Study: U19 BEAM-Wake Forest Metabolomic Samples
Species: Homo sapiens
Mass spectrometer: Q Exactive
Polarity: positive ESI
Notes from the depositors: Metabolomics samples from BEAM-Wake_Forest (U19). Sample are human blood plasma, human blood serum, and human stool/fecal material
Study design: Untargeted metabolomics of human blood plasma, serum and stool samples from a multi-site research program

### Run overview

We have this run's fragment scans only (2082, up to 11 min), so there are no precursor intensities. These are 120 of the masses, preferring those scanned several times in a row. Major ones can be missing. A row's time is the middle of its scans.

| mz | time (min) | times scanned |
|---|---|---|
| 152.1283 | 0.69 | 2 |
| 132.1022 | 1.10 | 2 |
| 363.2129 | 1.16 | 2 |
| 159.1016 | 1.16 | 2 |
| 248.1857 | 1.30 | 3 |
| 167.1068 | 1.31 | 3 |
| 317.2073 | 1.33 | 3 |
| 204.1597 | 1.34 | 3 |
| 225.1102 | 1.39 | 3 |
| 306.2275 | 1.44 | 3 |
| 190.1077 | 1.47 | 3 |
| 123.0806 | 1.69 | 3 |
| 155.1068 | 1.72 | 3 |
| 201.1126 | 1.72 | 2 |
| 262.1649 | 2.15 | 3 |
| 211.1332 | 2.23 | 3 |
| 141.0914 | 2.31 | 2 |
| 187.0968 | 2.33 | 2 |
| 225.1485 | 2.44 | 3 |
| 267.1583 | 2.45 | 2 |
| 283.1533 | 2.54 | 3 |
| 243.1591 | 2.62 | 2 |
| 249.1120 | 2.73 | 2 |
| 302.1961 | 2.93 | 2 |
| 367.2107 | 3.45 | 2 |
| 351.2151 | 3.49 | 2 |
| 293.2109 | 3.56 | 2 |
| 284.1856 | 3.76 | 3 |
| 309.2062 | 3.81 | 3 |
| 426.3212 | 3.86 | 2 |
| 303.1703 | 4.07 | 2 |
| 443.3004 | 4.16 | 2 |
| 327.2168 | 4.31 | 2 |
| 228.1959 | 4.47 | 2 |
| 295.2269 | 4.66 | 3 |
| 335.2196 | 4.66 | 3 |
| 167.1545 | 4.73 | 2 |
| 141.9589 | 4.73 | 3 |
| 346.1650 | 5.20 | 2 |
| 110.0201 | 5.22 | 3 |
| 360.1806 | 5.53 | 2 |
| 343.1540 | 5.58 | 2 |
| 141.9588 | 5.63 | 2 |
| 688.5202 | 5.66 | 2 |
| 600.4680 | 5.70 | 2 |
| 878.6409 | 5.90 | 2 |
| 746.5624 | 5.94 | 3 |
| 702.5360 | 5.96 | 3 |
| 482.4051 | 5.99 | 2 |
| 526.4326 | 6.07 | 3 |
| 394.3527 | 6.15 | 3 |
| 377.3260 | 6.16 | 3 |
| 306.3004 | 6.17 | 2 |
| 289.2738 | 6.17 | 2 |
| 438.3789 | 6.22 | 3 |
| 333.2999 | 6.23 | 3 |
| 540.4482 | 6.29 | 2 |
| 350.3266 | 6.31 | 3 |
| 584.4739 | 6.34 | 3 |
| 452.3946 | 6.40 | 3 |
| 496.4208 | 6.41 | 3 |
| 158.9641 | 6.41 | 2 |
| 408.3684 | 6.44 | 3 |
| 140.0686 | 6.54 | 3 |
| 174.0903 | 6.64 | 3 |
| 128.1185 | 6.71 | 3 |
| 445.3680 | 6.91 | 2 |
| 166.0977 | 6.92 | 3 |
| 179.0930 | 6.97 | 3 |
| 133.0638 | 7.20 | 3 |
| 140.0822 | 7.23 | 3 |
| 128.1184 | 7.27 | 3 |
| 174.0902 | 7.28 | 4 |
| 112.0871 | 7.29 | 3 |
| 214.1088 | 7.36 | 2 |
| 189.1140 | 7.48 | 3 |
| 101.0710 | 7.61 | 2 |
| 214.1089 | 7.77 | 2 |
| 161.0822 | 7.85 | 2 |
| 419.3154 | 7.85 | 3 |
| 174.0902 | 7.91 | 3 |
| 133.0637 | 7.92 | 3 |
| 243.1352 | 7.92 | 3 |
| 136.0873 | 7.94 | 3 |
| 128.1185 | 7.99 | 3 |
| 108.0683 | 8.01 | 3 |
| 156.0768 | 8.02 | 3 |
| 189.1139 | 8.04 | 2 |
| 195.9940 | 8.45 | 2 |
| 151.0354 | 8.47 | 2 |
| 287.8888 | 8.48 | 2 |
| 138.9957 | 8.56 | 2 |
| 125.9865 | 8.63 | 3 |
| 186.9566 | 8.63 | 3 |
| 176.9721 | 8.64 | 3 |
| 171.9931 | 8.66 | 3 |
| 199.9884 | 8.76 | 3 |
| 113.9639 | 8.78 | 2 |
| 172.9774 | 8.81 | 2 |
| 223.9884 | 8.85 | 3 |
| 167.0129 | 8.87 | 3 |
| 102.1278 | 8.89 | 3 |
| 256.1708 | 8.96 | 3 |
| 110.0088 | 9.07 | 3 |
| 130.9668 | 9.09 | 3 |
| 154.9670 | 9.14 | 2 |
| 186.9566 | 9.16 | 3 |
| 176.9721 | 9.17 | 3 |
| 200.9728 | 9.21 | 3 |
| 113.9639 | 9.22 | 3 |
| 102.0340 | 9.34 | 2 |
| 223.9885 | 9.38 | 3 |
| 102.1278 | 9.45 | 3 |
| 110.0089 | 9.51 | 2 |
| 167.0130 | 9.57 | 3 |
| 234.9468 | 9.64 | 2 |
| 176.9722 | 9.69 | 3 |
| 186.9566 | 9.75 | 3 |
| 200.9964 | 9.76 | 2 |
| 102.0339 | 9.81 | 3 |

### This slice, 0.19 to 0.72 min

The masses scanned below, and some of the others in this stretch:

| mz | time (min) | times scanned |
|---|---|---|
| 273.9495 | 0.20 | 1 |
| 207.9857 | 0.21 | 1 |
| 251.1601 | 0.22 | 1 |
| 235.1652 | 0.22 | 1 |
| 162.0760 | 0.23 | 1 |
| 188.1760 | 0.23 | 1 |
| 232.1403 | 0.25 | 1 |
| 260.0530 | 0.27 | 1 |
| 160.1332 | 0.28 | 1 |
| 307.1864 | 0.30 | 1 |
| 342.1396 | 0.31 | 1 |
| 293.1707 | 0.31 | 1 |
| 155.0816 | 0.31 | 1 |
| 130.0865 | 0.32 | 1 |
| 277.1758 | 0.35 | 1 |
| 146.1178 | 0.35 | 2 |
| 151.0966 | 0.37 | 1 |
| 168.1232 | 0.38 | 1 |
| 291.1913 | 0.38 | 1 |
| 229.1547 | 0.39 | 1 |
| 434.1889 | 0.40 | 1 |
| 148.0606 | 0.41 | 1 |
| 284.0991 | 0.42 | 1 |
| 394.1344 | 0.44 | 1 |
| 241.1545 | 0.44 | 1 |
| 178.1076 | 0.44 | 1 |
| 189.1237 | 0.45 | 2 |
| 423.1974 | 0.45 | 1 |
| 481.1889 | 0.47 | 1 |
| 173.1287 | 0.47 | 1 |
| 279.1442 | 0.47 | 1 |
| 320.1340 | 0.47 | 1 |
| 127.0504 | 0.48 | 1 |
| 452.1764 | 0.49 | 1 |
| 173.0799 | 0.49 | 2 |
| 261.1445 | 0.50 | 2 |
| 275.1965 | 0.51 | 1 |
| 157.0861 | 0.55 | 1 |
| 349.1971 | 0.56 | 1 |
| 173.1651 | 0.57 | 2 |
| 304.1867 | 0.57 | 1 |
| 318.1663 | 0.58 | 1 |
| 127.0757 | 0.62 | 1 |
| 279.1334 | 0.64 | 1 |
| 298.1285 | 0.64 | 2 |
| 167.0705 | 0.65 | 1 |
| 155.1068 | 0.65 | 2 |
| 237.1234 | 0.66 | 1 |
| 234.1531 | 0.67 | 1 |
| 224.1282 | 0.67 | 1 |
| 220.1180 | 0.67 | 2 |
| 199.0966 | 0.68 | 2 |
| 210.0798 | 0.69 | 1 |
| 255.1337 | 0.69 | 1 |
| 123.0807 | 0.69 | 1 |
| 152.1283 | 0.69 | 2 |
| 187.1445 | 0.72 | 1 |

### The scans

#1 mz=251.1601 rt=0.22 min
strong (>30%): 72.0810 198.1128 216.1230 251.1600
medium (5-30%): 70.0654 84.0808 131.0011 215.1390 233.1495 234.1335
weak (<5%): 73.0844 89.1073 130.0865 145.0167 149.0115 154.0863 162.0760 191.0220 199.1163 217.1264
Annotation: Likely formula C10H22N2O5 ([M+H]+, ion C10H23N2O5+). Estimated probability 0.99. Class: Organooxygen compounds.
Peak assignments:
70.0654 C4H8N+
72.0810 C4H10N+
84.0808 C5H10N+
89.1073 C4H13N2+
198.1128 C10H16NO3+
215.1390 C10H19N2O3+
216.1230 C10H18NO4+
233.1495 C10H21N2O4+
234.1335 C10H20NO5+
251.1600 precursor
Ranked candidates for C10H22N2O5 [M+H]+:
5% NCCCCNCC(=O)C(O)C(O)C(O)CO (in silico)
4% NCCCCNC1C(O)OC(CO)C(O)C1O (in silico)
4% NCCCCNCC1(O)OC(CO)C(O)C1O (in silico)
3% NCCCCNC(C=O)C(O)C(O)C(O)CO (in silico)
84% not listed

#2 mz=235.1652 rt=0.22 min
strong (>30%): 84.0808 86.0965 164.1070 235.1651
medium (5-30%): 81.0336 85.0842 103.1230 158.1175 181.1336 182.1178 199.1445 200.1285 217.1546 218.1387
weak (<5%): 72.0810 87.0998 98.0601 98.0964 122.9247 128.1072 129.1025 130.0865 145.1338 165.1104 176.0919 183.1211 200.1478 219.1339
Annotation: Ion formula C10H23N2O4+; adduct and structure open. Estimated probability 1.00. Class: Organooxygen compounds.
Peak assignments:
81.0336 C5H5O+
84.0808 C5H10N+
86.0965 C5H12N+
98.0601 C5H8NO+
103.1230 C5H15N2+
158.1175 C8H16NO2+
164.1070 C10H14NO+
176.0919 C7H14NO4+
181.1336 C10H17N2O+
182.1178 C10H16NO2+
199.1445 C10H19N2O2+
200.1285 C10H18NO3+
217.1546 C10H21N2O3+
218.1387 C10H20NO4+
235.1651 precursor

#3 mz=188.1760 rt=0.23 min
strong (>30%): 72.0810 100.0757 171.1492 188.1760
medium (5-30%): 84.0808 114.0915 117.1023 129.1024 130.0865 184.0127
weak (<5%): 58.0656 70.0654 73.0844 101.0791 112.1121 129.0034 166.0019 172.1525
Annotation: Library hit: N1-Acetylspermidine; C9H21N3O; [M+H]+; CC(=O)NCCCNCCCCN.
Peak assignments:
58.0656 C3H8N+
70.0654 C4H8N+
72.0810 C4H10N+
84.0808 C5H10N+
100.0757 C5H10NO+
112.1121 C7H14N+
114.0915 C6H12NO+
117.1023 C5H13N2O+
129.1024 C6H13N2O+
171.1492 C9H19N2O+
188.1760 precursor

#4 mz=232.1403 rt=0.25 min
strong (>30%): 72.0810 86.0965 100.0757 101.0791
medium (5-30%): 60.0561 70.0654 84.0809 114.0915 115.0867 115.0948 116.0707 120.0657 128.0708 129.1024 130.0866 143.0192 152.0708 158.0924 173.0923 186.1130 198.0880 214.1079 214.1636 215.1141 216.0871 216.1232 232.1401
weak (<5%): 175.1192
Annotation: Appears at about the same time as scan 3, and together they fit one molecule, C9H21N3O, as [M+H]+ there and [M+2Na-H]+ here. Going by this scan only: Ion formula probably C8H18N5O3+. Estimated probability 0.68.
Peak assignments:
70.0654 C4H8N+
72.0810 C4H10N+
84.0809 C5H10N+
86.0965 C5H12N+
100.0757 C5H10NO+
114.0915 C6H12NO+
115.0867 C5H11N2O+
116.0707 C5H10NO2+
120.0657 C4H10NO3+
128.0708 C6H10NO2+
129.1024 C6H13N2O+
130.0866 C6H12NO2+
158.0924 C6H12N3O2+
173.0923 C7H13N2O3+
175.1192 C6H15N4O2+
215.1141 C8H15N4O3+
232.1401 precursor

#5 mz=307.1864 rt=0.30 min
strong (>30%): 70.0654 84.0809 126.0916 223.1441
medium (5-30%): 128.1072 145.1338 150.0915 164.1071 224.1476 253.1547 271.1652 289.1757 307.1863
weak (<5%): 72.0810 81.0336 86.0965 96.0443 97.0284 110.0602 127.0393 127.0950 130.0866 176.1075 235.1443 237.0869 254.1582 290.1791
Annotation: Likely formula C13H26N2O6 ([M+H]+, ion C13H27N2O6+). Estimated probability 0.97. Class: Organooxygen compounds.
Peak assignments:
70.0654 C4H8N+
84.0809 C5H10N+
86.0965 C5H12N+
126.0916 C7H12NO+
128.1072 C7H14NO+
130.0866 C6H12NO2+
145.1338 C7H17N2O+
150.0915 C9H12NO+
164.1071 C10H14NO+
223.1441 C12H19N2O2+
235.1443 C13H19N2O2+
253.1547 C13H21N2O3+
271.1652 C13H23N2O4+
289.1757 C13H25N2O5+
307.1863 precursor
Ranked candidates for C13H26N2O6 [M+H]+:
18% CC(=O)NCCCCCNCC(=O)C(O)C(O)C(O)CO (in silico)
3% CC(=O)NCCCCCNCC1(O)OC(CO)C(O)C1O (in silico)
79% not listed

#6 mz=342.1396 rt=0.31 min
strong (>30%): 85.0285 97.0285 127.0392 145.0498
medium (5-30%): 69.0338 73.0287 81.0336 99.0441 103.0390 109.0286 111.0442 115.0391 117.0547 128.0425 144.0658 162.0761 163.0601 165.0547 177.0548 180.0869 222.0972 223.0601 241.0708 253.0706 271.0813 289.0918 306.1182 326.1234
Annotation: Ion formula C12H24NO10+; adduct and structure open. Estimated probability 1.00.
Peak assignments:
69.0338 C4H5O+
73.0287 C3H5O2+
81.0336 C5H5O+
85.0285 C4H5O2+
97.0285 C5H5O2+
99.0441 C5H7O2+
103.0390 C4H7O3+
109.0286 C6H5O2+
111.0442 C6H7O2+
115.0391 C5H7O3+
117.0547 C5H9O3+
127.0392 C6H7O3+
145.0498 C6H9O4+
162.0761 C6H12NO4+
163.0601 C6H11O5+
165.0547 C9H9O3+
177.0548 C10H9O3+
180.0869 C6H14NO5+
222.0972 C8H16NO6+
223.0601 C11H11O5+
241.0708 C11H13O6+
253.0706 C12H13O6+
271.0813 C12H15O7+
289.0918 C12H17O8+
306.1182 C12H20NO8+

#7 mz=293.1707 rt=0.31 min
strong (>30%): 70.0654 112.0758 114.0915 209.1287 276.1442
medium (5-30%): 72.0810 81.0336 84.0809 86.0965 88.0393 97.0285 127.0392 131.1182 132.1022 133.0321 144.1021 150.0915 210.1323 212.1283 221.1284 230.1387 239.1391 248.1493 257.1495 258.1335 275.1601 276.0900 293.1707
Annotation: Likely formula C12H24N2O6 ([M+H]+, ion C12H25N2O6+). Estimated probability 0.99.
Peak assignments:
70.0654 C4H8N+
72.0810 C4H10N+
81.0336 C5H5O+
84.0809 C5H10N+
86.0965 C5H12N+
88.0393 C3H6NO2+
97.0285 C5H5O2+
112.0758 C6H10NO+
114.0915 C6H12NO+
127.0392 C6H7O3+
131.1182 C6H15N2O+
132.1022 C6H14NO2+
144.1021 C7H14NO2+
150.0915 C9H12NO+
209.1287 C11H17N2O2+
212.1283 C11H18NO3+
221.1284 C12H17N2O2+
230.1387 C11H20NO4+
239.1391 C12H19N2O3+
248.1493 C11H22NO5+
257.1495 C12H21N2O4+
258.1335 C12H20NO5+
275.1601 C12H23N2O5+
276.1442 C12H22NO6+
293.1707 precursor

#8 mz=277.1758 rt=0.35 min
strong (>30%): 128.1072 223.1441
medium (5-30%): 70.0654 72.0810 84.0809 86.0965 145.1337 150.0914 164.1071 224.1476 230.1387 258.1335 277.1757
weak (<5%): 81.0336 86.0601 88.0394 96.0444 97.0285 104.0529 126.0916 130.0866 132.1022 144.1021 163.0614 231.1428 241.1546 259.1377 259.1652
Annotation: Likely formula C12H24N2O5 ([M+H]+, ion C12H25N2O5+). Estimated probability 0.81.
Peak assignments:
70.0654 C4H8N+
72.0810 C4H10N+
84.0809 C5H10N+
86.0601 C4H8NO+
86.0965 C5H12N+
96.0444 C5H6NO+
126.0916 C7H12NO+
128.1072 C7H14NO+
130.0866 C6H12NO2+
132.1022 C6H14NO2+
144.1021 C7H14NO2+
145.1337 C7H17N2O+
150.0914 C9H12NO+
164.1071 C10H14NO+
223.1441 C12H19N2O2+
230.1387 C11H20NO4+
241.1546 C12H21N2O3+
277.1757 precursor
Ranked candidates for C12H24N2O5 [M+H]+:
12% CC(=O)NCCCCCNCC(=O)C(O)C(O)CO (in silico)
88% not listed

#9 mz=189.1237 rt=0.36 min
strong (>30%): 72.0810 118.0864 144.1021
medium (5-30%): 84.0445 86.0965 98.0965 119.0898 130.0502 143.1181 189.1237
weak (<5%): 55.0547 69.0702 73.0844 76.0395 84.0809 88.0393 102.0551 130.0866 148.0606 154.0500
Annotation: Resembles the [M+H]+ spectrum of Gly-Val (CC(C)C(NC(=O)CN)C(=O)O, m/z 175.1077); the precursor differs by +CH2. (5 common, 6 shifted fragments) So [M+H]+ of C8H16N2O3. The formula is firmer than the structure.
Peak assignments:
55.0547 C4H7+
69.0702 C5H9+
72.0810 C4H10N+
84.0445 C4H6NO+
84.0809 C5H10N+
86.0965 C5H12N+
98.0965 C6H12N+
118.0864 C5H12NO2+
130.0866 C6H12NO2+
143.1181 C7H15N2O+
144.1021 C7H14NO2+
189.1237 precursor

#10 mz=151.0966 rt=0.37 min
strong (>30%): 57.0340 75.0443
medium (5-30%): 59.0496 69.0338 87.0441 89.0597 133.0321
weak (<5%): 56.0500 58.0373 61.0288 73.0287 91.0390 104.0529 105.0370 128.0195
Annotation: Ion formula C6H15O4+; adduct and structure open. Estimated probability 1.00.
Peak assignments:
57.0340 C3H5O+
59.0496 C3H7O+
69.0338 C4H5O+
75.0443 C3H7O2+
87.0441 C4H7O2+
89.0597 C4H9O2+

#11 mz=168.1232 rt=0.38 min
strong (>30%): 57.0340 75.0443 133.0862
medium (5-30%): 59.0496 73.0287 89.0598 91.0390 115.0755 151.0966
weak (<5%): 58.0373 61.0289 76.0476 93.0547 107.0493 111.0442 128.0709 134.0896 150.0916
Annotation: Likely formula C6H14O4 ([M+NH4]+, ion C6H18NO4+). Estimated probability 0.98.
Peak assignments:
57.0340 C3H5O+
59.0496 C3H7O+
73.0287 C3H5O2+
75.0443 C3H7O2+
89.0598 C4H9O2+
91.0390 C3H7O3+
115.0755 C6H11O2+
133.0862 C6H13O3+
151.0966 C6H15O4+

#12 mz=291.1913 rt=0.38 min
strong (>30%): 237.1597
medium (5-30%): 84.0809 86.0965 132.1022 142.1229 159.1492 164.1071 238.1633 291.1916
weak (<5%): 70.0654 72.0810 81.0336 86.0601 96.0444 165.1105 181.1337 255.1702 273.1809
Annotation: Ion formula probably C13H27N2O5+. Estimated probability 0.51.
Peak assignments:
81.0336 C5H5O+
84.0809 C5H10N+
86.0965 C5H12N+
132.1022 C6H14NO2+
142.1229 C8H16NO+
159.1492 C8H19N2O+
164.1071 C10H14NO+
181.1337 C10H17N2O+
237.1597 C13H21N2O2+
291.1916 precursor
Ranked candidates for C13H26N2O5 [M+H]+:
13% CCC(=O)NCCCCCNCC(=O)C(O)C(O)CO (in silico)
87% not listed

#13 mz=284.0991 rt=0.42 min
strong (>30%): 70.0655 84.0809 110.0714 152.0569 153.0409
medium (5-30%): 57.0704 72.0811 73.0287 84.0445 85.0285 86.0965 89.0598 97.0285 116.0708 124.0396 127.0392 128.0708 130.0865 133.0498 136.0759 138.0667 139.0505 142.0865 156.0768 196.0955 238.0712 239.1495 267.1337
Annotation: Likely formula C10H13N5O5 ([M+H]+, ion C10H14N5O5+). Estimated probability 0.94.
Peak assignments:
57.0704 C4H9+
70.0655 C4H8N+
72.0811 C4H10N+
73.0287 C3H5O2+
84.0445 C4H6NO+
84.0809 C5H10N+
85.0285 C4H5O2+
89.0598 C4H9O2+
97.0285 C5H5O2+
110.0714 C5H8N3+
116.0708 C5H10NO2+
124.0396 C6H6NO2+
127.0392 C6H7O3+
128.0708 C6H10NO2+
130.0865 C6H12NO2+
133.0498 C5H9O4+
136.0759 C8H10NO+
138.0667 C6H8N3O+
139.0505 C6H7N2O2+
142.0865 C7H12NO2+
152.0569 C5H6N5O+
153.0409 C5H5N4O2+
156.0768 C6H10N3O2+
Ranked candidates for C10H13N5O5 [M+H]+:
8% Guanosine, Nc1nc2c(ncn2C2OC(CO)C(O)C2O)c(=O)[nH]1
4% O=c1[nH]c(NC2OCC(O)C(O)C2O)nc2nc[nH]c12
88% not listed

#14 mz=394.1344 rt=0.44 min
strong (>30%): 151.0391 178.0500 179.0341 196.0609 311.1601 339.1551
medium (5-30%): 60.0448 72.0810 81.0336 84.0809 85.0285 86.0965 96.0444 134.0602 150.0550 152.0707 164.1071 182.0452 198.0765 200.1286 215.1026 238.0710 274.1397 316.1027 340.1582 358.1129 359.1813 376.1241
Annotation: Likely formula C15H23NO11 ([M+H]+, ion C15H24NO11+). Estimated probability 0.98.
Peak assignments:
60.0448 C2H6NO+
72.0810 C4H10N+
81.0336 C5H5O+
84.0809 C5H10N+
85.0285 C4H5O2+
86.0965 C5H12N+
96.0444 C5H6NO+
134.0602 C8H8NO+
150.0550 C8H8NO2+
151.0391 C8H7O3+
152.0707 C8H10NO2+
164.1071 C10H14NO+
178.0500 C9H8NO3+
179.0341 C9H7O4+
182.0452 C8H8NO4+
196.0609 C9H10NO4+
198.0765 C9H12NO4+
200.1286 C10H18NO3+
316.1027 C13H18NO8+
358.1129 C15H20NO9+
376.1241 C15H22NO10+
Ranked candidates for C15H23NO11 [M+H]+:
13% CC(=O)NC1C(O)CC(O)(C(=O)O)OC1C(OC(C)=O)C(O)COC(C)=O
5% CC(=O)NC(C(O)CC(=O)C(=O)O)C(O)C(OC(C)=O)C(O)COC(C)=O
82% not listed

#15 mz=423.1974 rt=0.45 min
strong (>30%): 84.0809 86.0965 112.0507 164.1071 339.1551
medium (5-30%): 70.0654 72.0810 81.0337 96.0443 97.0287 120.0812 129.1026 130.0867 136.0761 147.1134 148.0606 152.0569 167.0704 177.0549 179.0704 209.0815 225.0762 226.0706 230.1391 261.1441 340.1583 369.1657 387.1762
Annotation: Likely formula C17H30N2O10 ([M+H]+, ion C17H31N2O10+). Estimated probability 0.92. Class: Carboxylic acids and derivatives.
Peak assignments:
70.0654 C4H8N+
72.0810 C4H10N+
81.0337 C5H5O+
84.0809 C5H10N+
86.0965 C5H12N+
96.0443 C5H6NO+
97.0287 C5H5O2+
120.0812 C8H10N+
129.1026 C6H13N2O+
130.0867 C6H12NO2+
136.0761 C8H10NO+
147.1134 C6H15N2O2+
148.0606 C5H10NO4+
164.1071 C10H14NO+
167.0704 C9H11O3+
177.0549 C10H9O3+
179.0704 C10H11O3+
209.0815 C11H13O4+
225.0762 C11H13O5+
226.0706 C10H12NO5+
230.1391 C11H20NO4+
261.1441 C11H21N2O5+
339.1551 C16H23N2O6+
369.1657 C17H25N2O7+
387.1762 C17H27N2O8+
Ranked candidates for C17H30N2O10 [M+H]+:
14% N-Fructosyl isoleucylglutamate, CCC(C)C(NCC1(O)OCC(O)C(O)C1O)C(=O)NC(CCC(=O)O)C(=O)O
10% CC(C)CC(NCC(=O)C(O)C(O)C(O)CO)C(=O)NC(CCC(=O)O)C(=O)O (in silico)
76% not listed

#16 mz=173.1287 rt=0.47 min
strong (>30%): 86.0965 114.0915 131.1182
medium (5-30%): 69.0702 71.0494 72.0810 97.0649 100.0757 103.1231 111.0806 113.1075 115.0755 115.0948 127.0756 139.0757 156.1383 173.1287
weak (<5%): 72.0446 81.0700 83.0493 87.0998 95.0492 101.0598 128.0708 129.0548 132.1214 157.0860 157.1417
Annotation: [M+H]+ of N-(4-acetamidobutyl)acetamide (C8H16N2O2); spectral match. CC(=O)NCCCCNC(C)=O. Compound class: Organic acids and derivatives > Carboxylic acids and derivatives.
Peak assignments:
69.0702 C5H9+
71.0494 C4H7O+
72.0446 C3H6NO+
72.0810 C4H10N+
81.0700 C6H9+
86.0965 C5H12N+
100.0757 C5H10NO+
103.1231 C5H15N2+
113.1075 C6H13N2+
114.0915 C6H12NO+
128.0708 C6H10NO2+
131.1182 C6H15N2O+
173.1287 precursor

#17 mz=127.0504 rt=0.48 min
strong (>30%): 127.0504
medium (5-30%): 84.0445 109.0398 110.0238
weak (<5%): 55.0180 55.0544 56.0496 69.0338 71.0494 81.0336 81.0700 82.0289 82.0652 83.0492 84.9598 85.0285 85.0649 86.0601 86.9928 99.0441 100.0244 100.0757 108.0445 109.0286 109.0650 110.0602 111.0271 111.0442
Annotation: Formula C5H6N2O2, ion [M+H]+. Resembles Thymine (Cc1cnc(O)nc1O) but not peak for peak; possibly an isomer.
Peak assignments:
56.0496 C3H6N+
82.0289 C4H4NO+
84.0445 C4H6NO+
109.0398 C5H5N2O+
110.0238 C5H4NO2+
127.0504 precursor

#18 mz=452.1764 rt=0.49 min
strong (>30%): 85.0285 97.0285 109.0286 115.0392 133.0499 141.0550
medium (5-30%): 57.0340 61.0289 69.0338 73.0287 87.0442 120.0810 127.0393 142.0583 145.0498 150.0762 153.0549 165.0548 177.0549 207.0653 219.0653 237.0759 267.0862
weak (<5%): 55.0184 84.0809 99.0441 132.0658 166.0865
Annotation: Likely formula C18H26O12 ([M+NH4]+, ion C18H30NO12+). Estimated probability 0.95.
Peak assignments:
55.0184 C3H3O+
57.0340 C3H5O+
61.0289 C2H5O2+
69.0338 C4H5O+
73.0287 C3H5O2+
85.0285 C4H5O2+
87.0442 C4H7O2+
97.0285 C5H5O2+
99.0441 C5H7O2+
109.0286 C6H5O2+
115.0392 C5H7O3+
127.0393 C6H7O3+
133.0499 C5H9O4+
141.0550 C7H9O3+
145.0498 C6H9O4+
150.0762 C5H12NO4+
153.0549 C8H9O3+
165.0548 C9H9O3+
166.0865 C9H12NO2+
177.0549 C10H9O3+
207.0653 C11H11O4+
219.0653 C12H11O4+
237.0759 C12H13O5+

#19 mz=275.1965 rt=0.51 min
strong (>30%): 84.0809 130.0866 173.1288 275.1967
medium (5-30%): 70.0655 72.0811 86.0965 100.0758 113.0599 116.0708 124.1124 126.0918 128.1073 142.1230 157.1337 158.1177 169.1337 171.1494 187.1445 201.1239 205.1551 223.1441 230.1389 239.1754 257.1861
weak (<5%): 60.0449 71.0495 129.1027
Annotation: Likely formula C13H26N2O4 ([M+H]+, ion C13H27N2O4+). Estimated probability 0.94. Class: Carboxylic acids and derivatives.
Peak assignments:
60.0449 C2H6NO+
70.0655 C4H8N+
71.0495 C4H7O+
72.0811 C4H10N+
84.0809 C5H10N+
86.0965 C5H12N+
100.0758 C5H10NO+
113.0599 C6H9O2+
116.0708 C5H10NO2+
124.1124 C8H14N+
126.0918 C7H12NO+
128.1073 C7H14NO+
129.1027 C6H13N2O+
130.0866 C6H12NO2+
142.1230 C8H16NO+
157.1337 C8H17N2O+
158.1177 C8H16NO2+
169.1337 C9H17N2O+
171.1494 C9H19N2O+
173.1288 C8H17N2O2+
187.1445 C9H19N2O2+
201.1239 C9H17N2O3+
205.1551 C9H21N2O3+
223.1441 C12H19N2O2+
230.1389 C11H20NO4+
239.1754 C13H23N2O2+
257.1861 C13H25N2O3+
275.1967 precursor
Ranked candidates for C13H26N2O4 [M+H]+:
13% CCCC(=O)NC(CCCCNCC(C)O)C(=O)O (in silico)
87% not listed

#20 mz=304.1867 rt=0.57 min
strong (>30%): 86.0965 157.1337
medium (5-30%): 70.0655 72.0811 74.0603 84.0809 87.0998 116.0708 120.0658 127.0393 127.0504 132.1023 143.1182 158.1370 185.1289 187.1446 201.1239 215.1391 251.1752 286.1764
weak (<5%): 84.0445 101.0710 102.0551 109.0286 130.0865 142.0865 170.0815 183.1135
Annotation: Likely formula C13H25N3O5 ([M+H]+, ion C13H26N3O5+). Estimated probability 0.96. Class: Polypeptides.
Peak assignments:
70.0655 C4H8N+
72.0811 C4H10N+
74.0603 C3H8NO+
84.0809 C5H10N+
86.0965 C5H12N+
102.0551 C4H8NO2+
109.0286 C6H5O2+
116.0708 C5H10NO2+
120.0658 C4H10NO3+
127.0393 C6H7O3+
127.0504 C5H7N2O2+
132.1023 C6H14NO2+
142.0865 C7H12NO2+
143.1182 C7H15N2O+
157.1337 C8H17N2O+
170.0815 C8H12NO3+
183.1135 C9H15N2O2+
185.1289 C9H17N2O2+
187.1446 C9H19N2O2+
201.1239 C9H17N2O3+
215.1391 C10H19N2O3+
286.1764 C13H24N3O4+
Ranked candidates for C13H25N3O5 [M+H]+:
23% Ile-Ala-Thr, CCC(C)C(N)C(=O)NC(C)C(=O)NC(C(=O)O)C(C)O
6% Leu-Ala-Thr, CC(C)CC(N)C(=O)NC(C)C(=O)NC(C(=O)O)C(C)O
71% not listed

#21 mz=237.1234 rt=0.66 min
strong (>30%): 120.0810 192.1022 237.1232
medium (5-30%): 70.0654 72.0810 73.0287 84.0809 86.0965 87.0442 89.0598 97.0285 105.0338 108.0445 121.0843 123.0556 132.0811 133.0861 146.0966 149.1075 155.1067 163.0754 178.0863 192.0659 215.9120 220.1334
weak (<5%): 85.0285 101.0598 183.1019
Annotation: Likely formula C12H16N2O3 ([M+H]+, ion C12H17N2O3+). Estimated probability 0.81.
Peak assignments:
70.0654 C4H8N+
72.0810 C4H10N+
73.0287 C3H5O2+
84.0809 C5H10N+
85.0285 C4H5O2+
86.0965 C5H12N+
87.0442 C4H7O2+
97.0285 C5H5O2+
101.0598 C5H9O2+
105.0338 C7H5O+
108.0445 C6H6NO+
120.0810 C8H10N+
123.0556 C6H7N2O+
132.0811 C9H10N+
146.0966 C10H12N+
149.1075 C9H13N2+
155.1067 C9H15O2+
163.0754 C10H11O2+
178.0863 C10H12NO2+
183.1019 C10H15O3+
192.0659 C10H10NO3+
192.1022 C11H14NO2+
237.1232 precursor

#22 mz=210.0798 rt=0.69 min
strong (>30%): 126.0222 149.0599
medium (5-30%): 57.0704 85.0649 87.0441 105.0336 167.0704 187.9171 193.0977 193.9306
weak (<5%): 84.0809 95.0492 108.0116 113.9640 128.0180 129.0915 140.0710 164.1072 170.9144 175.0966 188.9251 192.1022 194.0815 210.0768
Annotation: Likely formula C7H15NO4S ([M+H]+, ion C7H16NO4S+). Estimated probability 0.93. Class: Fatty Acyls.
Peak assignments:
57.0704 C4H9+
85.0649 C5H9O+
87.0441 C4H7O2+
105.0336 C7H5O+
126.0222 C2H8NO3S+

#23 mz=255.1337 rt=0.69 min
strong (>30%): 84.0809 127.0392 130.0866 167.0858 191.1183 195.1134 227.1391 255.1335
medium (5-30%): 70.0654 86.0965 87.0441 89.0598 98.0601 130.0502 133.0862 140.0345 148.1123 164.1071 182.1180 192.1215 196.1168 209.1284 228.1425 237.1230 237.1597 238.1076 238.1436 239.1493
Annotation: Ion formula C12H19N2O4+; adduct and structure open. Estimated probability 0.96. Class: Carboxylic acids and derivatives.
Peak assignments:
70.0654 C4H8N+
84.0809 C5H10N+
86.0965 C5H12N+
87.0441 C4H7O2+
89.0598 C4H9O2+
98.0601 C5H8NO+
127.0392 C6H7O3+
130.0502 C5H8NO3+
130.0866 C6H12NO2+
133.0862 C6H13O3+
140.0345 C6H6NO3+
148.1123 C10H14N+
164.1071 C10H14NO+
182.1180 C10H16NO2+
191.1183 C11H15N2O+
195.1134 C10H15N2O2+
209.1284 C11H17N2O2+
227.1391 C11H19N2O3+
237.1230 C12H17N2O3+
238.1076 C12H16NO4+
255.1335 precursor

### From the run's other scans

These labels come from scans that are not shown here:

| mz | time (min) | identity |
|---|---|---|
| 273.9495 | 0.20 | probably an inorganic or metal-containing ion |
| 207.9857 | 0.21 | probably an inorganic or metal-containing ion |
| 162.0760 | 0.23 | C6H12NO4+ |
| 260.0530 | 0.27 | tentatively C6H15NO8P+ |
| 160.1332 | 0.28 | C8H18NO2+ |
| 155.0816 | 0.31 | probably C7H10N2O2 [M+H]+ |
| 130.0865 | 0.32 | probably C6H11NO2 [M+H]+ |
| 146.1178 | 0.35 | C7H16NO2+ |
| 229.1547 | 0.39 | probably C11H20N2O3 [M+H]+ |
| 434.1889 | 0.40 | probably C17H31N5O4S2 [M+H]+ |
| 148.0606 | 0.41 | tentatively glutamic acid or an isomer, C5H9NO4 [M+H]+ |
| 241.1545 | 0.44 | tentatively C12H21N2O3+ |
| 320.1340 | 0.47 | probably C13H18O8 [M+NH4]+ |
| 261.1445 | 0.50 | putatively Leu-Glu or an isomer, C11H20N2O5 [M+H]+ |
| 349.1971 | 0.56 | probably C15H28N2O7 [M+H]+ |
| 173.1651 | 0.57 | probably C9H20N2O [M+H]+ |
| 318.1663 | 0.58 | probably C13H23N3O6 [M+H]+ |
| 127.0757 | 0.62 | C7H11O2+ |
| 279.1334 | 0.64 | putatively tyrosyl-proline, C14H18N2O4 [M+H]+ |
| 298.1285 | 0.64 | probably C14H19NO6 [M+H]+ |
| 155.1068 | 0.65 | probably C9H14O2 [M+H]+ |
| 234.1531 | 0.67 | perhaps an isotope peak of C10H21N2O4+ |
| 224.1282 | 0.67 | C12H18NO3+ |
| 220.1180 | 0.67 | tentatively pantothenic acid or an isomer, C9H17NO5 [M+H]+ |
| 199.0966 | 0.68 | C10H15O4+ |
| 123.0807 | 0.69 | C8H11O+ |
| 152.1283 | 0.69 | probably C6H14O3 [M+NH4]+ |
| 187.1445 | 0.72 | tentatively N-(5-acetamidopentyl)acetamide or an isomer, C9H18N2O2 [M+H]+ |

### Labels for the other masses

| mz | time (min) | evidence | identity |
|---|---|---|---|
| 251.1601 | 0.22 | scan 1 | probably C10H22N2O5 [M+H]+ |
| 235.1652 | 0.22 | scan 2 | C10H23N2O4+ |
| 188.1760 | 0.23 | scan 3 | putatively N1-Acetylspermidine, C9H21N3O [M+H]+ |
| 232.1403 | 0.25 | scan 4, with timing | tentatively C8H18N5O3+, though it may just be [M+2Na-H]+ of the molecule that gives 188.1760 (putatively N1-Acetylspermidine) |
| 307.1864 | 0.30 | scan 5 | probably C13H26N2O6 [M+H]+ |
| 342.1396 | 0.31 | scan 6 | C12H24NO10+ |
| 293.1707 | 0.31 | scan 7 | probably C12H24N2O6 [M+H]+ |
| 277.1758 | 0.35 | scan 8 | probably C12H24N2O5 [M+H]+ |
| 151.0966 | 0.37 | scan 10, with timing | probably [M+H]+ of the molecule that gives 168.1232 (C6H14O4) |
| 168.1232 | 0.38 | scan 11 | probably C6H14O4 [M+NH4]+ |
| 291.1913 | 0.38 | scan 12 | tentatively C13H27N2O5+ |
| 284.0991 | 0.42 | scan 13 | probably C10H13N5O5 [M+H]+ |
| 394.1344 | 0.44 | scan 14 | probably C15H23NO11 [M+H]+ |
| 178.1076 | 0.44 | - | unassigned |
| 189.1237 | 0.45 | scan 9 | probably C8H16N2O3 [M+H]+ |
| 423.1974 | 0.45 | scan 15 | probably C17H30N2O10 [M+H]+ |
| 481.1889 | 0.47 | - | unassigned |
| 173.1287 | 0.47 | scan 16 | putatively N-(4-acetamidobutyl)acetamide, C8H16N2O2 [M+H]+ |
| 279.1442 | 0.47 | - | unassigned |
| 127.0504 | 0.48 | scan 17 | tentatively Thymine or an isomer, C5H6N2O2 [M+H]+ |
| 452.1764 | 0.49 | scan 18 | probably C18H26O12 [M+NH4]+ |
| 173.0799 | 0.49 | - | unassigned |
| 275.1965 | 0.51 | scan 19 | probably C13H26N2O4 [M+H]+ |
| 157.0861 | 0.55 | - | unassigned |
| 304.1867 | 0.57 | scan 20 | probably C13H25N3O5 [M+H]+ |
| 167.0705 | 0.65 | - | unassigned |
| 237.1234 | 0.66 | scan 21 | probably C12H16N2O3 [M+H]+ |
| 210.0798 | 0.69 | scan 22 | probably C7H15NO4S [M+H]+ |
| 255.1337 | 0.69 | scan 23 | C12H19N2O4+ |

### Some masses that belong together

- At 0.38 min, 2 masses probably come from one molecule, C6H14O4: 168.1232 [M+NH4]+ and 151.0966 [M+H]+.